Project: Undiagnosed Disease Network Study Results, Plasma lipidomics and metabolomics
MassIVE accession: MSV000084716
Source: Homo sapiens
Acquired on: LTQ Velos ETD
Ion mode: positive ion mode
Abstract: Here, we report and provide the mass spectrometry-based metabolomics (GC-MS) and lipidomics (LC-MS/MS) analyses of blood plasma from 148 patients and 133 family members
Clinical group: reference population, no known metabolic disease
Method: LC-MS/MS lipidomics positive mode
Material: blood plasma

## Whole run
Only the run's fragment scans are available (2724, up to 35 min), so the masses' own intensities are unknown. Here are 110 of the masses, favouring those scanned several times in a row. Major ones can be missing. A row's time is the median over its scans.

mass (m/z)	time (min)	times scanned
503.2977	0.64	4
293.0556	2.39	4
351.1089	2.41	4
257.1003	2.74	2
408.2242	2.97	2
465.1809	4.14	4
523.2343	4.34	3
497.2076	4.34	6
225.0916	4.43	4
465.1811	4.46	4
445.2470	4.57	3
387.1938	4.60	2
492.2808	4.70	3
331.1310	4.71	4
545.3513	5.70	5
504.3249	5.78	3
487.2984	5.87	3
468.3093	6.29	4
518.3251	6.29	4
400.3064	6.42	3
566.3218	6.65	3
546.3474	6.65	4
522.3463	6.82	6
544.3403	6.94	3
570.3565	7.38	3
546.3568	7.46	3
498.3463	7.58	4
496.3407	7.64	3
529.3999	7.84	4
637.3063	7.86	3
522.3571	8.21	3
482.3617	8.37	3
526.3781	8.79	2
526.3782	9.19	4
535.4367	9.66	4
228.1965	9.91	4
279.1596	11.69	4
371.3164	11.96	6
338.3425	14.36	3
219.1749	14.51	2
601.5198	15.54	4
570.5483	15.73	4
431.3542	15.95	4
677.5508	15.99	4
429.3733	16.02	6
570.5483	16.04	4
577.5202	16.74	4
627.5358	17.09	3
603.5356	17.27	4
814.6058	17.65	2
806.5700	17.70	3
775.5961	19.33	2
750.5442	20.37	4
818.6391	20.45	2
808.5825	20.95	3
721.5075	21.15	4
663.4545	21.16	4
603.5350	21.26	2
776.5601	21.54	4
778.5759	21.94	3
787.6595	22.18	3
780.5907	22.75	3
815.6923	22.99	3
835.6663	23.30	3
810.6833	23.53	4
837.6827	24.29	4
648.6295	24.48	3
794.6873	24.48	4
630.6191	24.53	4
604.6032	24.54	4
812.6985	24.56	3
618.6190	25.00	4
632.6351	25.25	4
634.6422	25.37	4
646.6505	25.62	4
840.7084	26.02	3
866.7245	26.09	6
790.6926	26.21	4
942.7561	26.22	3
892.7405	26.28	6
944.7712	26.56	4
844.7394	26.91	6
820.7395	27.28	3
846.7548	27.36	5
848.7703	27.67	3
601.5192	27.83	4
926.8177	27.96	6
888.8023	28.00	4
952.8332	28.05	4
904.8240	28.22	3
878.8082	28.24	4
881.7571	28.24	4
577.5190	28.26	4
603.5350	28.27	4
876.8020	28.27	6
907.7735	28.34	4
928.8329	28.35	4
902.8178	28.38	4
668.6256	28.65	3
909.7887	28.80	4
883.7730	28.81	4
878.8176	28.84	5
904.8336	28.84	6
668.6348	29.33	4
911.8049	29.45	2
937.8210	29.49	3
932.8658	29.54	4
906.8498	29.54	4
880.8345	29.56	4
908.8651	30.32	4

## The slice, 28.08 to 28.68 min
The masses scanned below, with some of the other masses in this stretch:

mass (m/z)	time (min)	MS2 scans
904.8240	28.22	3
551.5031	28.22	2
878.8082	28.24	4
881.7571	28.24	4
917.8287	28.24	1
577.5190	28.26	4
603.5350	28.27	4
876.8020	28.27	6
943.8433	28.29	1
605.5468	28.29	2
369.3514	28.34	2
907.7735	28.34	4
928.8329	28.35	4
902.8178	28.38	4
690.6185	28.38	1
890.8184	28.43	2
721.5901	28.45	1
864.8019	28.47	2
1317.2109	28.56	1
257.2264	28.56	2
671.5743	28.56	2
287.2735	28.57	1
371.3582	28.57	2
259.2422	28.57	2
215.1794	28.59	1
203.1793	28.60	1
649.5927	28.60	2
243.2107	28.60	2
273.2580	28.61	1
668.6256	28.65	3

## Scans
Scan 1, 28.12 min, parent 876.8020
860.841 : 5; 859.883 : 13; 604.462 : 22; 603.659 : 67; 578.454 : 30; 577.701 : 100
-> Best ion formula, uncertain: C55H106NO6+. A better scan would help confirm this. Much of the strong signal is not assigned to this ion.

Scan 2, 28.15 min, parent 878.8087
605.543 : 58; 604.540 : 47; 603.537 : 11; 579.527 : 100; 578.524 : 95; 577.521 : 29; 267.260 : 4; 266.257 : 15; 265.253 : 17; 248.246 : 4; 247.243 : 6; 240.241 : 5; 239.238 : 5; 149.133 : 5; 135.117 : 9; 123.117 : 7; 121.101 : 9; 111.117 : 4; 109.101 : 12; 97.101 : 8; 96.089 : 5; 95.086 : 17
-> Best ion formula, uncertain: C55H106NO6+. The selected precursor is its M+2 isotope peak.

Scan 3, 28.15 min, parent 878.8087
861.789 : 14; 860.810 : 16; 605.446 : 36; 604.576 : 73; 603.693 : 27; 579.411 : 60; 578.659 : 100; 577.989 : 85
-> Best ion formula, uncertain: C55H106NO6+. The selected precursor is its M+2 isotope peak.

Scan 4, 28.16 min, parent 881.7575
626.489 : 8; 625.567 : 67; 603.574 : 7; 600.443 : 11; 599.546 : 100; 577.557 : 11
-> Ion formula C55H102NaO6+; adduct and structure open. A better scan would help confirm this.

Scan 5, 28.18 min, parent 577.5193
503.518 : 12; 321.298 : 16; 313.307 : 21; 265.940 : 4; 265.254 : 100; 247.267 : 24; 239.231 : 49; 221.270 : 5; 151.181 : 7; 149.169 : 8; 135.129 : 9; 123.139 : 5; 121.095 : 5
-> Best ion formula, uncertain: C37H69O4+. Confidence 0.77.
Peak assignments:
265.254 C18H33O+
503.518 C35H67O+ (C2H2O3 lost)

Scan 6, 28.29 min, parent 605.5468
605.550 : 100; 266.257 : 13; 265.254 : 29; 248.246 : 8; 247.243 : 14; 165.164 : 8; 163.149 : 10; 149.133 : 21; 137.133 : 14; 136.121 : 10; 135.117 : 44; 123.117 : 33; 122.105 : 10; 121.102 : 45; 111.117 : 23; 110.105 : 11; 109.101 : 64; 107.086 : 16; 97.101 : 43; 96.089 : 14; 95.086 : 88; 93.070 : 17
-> Low-mass fragments fit 165.164 C12H21+, 163.149 C12H19+, 149.133 C11H17+, 137.133 C10H17+, 135.117 C10H15+, 123.117 C9H15+, 121.102 C9H13+, 111.117 C8H15+, 109.101 C8H13+, 107.086 C8H11+, 97.101 C7H13+, 95.086 C7H11+, 93.070 C7H9+. Formula candidates: C34H73N2O6+, score 0.17.

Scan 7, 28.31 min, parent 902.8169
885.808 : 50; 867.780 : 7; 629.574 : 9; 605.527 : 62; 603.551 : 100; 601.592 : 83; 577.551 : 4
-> Ion formula C57H108NO6+; adduct and structure open. A better scan would help confirm this.

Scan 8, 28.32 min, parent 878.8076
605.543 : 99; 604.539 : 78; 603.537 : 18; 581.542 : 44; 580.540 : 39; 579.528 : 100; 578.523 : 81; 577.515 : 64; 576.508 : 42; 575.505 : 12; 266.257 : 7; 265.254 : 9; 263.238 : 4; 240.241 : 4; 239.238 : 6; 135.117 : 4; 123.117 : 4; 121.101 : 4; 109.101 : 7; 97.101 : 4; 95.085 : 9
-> Best ion formula, uncertain: C55H106NO6+. The selected precursor is its M+2 isotope peak.

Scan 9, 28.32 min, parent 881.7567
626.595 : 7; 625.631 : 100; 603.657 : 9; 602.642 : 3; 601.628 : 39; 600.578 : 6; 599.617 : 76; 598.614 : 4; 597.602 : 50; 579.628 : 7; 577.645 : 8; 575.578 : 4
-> C55H102NaO6+; most likely C55H102O6 as [M+Na]+. No structure assigned. Confidence 0.90. Likely class: Glycerolipids. A better scan would help confirm this.
Peak assignments:
575.578 C39H75O2+
625.631 C44H81O+

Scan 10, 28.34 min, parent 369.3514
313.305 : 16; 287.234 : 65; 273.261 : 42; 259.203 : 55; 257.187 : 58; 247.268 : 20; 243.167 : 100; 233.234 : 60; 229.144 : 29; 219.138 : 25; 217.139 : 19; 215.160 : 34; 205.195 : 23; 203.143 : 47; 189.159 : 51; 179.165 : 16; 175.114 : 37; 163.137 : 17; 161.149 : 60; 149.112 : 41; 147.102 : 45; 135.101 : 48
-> Ion formula C27H45+; adduct and structure open. A better scan would help confirm this. Much of the strong signal is not assigned to this ion.

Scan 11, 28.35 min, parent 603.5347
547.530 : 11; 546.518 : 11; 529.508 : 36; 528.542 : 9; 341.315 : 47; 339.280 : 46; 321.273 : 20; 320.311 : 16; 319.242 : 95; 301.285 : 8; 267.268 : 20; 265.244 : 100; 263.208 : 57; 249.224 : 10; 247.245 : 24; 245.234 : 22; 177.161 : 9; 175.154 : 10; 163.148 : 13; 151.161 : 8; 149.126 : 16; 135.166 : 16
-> Best ion formula, uncertain: C39H71O4+. A better scan would help confirm this.

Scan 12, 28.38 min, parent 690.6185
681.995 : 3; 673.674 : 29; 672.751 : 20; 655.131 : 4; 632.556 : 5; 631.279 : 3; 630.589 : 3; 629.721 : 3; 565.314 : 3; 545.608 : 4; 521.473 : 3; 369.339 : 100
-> Best ion formula, uncertain: C47H80NO2+. Confidence 0.59.
Peak assignments:
369.339 C26H43N+•

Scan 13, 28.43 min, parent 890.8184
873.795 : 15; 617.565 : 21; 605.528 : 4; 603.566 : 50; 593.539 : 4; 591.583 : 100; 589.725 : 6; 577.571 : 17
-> Ion formula C56H108NO6+; adduct and structure open. A better scan would help confirm this.

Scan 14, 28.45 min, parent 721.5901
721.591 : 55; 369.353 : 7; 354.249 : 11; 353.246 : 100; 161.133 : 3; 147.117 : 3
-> Tentatively the lipid CE 22:5 (C49H78O2, [M+Na]+). Confidence 0.66.
Peak assignments:
353.246 C22H34NaO2+
369.353 C27H45+
721.591 C49H78NaO2+ (precursor)

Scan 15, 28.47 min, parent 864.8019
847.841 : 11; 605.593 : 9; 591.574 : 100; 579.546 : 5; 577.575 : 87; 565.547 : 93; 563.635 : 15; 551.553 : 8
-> Ion formula C54H106NO6+; adduct and structure open. A better scan would help confirm this.

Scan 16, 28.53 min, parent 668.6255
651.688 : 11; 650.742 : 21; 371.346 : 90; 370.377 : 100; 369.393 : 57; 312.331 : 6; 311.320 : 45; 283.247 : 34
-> Best ion formula, uncertain: C45H80NO2+. The selected precursor is its M+2 isotope peak.

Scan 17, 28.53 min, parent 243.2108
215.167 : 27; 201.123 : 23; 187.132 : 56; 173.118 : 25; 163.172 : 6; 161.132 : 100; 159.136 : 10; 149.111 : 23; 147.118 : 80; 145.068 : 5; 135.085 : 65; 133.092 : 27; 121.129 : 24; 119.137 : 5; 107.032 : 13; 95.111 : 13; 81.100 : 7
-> Ion formula C18H27+; adduct and structure open. A better scan would help confirm this. Much of the strong signal is not assigned to this ion.

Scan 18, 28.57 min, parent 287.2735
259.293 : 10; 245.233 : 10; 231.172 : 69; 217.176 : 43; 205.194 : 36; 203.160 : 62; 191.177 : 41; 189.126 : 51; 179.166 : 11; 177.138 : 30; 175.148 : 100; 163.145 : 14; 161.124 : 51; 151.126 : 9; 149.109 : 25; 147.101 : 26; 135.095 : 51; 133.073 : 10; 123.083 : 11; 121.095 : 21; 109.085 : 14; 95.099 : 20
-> Best ion formula, uncertain: C21H35+. Much of the strong signal is not assigned to this ion.

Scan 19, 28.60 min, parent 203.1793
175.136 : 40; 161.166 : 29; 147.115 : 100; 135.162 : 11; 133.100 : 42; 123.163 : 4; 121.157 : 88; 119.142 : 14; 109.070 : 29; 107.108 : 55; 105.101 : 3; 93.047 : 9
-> Best ion formula, uncertain: C15H23+. A better scan would help confirm this. Much of the strong signal is not assigned to this ion.

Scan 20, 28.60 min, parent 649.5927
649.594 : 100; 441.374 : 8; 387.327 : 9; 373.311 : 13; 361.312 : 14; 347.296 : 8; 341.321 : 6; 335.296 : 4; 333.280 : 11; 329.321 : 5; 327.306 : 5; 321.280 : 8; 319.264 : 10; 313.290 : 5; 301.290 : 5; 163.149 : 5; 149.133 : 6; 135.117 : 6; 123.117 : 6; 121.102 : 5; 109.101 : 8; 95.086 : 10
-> Tentatively the lipid CE 18:2 (C45H76O2, [M+H]+). Confidence 0.51.
Peak assignments:
95.086 C7H11+
109.101 C8H13+
121.102 C9H13+
123.117 C9H15+
135.117 C10H15+
149.133 C11H17+
163.149 C12H19+
301.290 C22H37+
313.290 C23H37+
319.264 C21H35O2+
321.280 C21H37O2+
327.306 C24H39+
329.321 C24H41+
333.280 C22H37O2+
335.296 C22H39O2+
341.321 C25H41+
347.296 C23H39O2+
361.312 C24H41O2+
373.311 C25H41O2+
387.327 C26H43O2+
441.374 C30H49O2+
649.594 C45H77O2+ (precursor)

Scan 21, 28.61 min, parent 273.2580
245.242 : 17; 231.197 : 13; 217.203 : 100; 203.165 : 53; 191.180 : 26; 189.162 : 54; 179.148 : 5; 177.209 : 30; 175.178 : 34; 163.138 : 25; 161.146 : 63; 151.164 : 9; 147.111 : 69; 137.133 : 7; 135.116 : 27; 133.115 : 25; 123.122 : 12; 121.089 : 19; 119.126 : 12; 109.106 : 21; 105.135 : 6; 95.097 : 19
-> Best ion formula, uncertain: C20H33+. Much of the strong signal is not assigned to this ion.

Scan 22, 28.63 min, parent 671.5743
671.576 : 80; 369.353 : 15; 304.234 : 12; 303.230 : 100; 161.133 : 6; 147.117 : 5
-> Elutes with scan 20, and the two masses fit one molecule, C45H76O2, as [M+H]+ there and [M+Na]+ here. Tentatively the lipid CE 18:2 (C45H76O2, [M+Na]+). Confidence 0.58.
Peak assignments:
147.117 C11H15+
161.133 C12H17+
303.230 C18H32NaO2+
369.353 C27H45+
671.576 C45H76NaO2+ (precursor)

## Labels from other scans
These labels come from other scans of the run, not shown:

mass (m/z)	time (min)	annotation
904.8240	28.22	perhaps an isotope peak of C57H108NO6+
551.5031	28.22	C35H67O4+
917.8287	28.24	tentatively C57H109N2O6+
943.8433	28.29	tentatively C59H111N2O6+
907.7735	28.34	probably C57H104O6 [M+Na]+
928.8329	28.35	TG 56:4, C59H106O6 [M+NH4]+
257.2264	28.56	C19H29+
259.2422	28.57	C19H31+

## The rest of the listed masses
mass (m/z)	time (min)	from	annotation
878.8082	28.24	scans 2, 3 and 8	perhaps an isotope peak of C55H106NO6+
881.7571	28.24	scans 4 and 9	probably C55H102O6 [M+Na]+
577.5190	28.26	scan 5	tentatively C37H69O4+
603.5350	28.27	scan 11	tentatively C39H71O4+
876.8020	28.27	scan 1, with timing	probably [M+NH4]+ of the molecule that gives 881.7571 (C55H102O6)
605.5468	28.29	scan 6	unlabelled
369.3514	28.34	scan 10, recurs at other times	probably C27H45+ (the spectrum may be mixed) (perhaps background, or a peak's tail)
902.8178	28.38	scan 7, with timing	probably [M+NH4]+ of the molecule that gives 907.7735 (C57H104O6)
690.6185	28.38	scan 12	tentatively C47H80NO2+
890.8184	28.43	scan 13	probably C56H108NO6+
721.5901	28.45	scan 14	tentatively CE 22:5, C49H78O2 [M+Na]+
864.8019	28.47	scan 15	probably C54H106NO6+
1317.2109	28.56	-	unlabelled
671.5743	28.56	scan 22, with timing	probably [M+Na]+ of the molecule that gives 649.5927 (tentatively CE 18:2)
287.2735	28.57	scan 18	tentatively C21H35+ (the spectrum may be mixed)
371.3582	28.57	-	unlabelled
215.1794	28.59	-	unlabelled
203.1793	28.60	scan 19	tentatively C15H23+ (the spectrum may be mixed)
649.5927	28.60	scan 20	tentatively CE 18:2, C45H76O2 [M+H]+
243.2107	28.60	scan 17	probably C18H27+ (the spectrum may be mixed)
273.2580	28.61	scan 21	tentatively C20H33+ (the spectrum may be mixed)
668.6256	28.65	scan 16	perhaps an isotope peak of C45H80NO2+

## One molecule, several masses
- At 28.24 min, 2 masses probably come from one molecule, C55H102O6: 881.7571 [M+Na]+ and 876.8020 [M+NH4]+.
- At 28.34 min, 2 masses probably come from one molecule, C57H104O6: 907.7735 [M+Na]+ and 902.8178 [M+NH4]+.
- At 28.60 min, 2 masses probably come from one molecule, tentatively CE 18:2 (C45H76O2): 649.5927 [M+H]+ and 671.5743 [M+Na]+.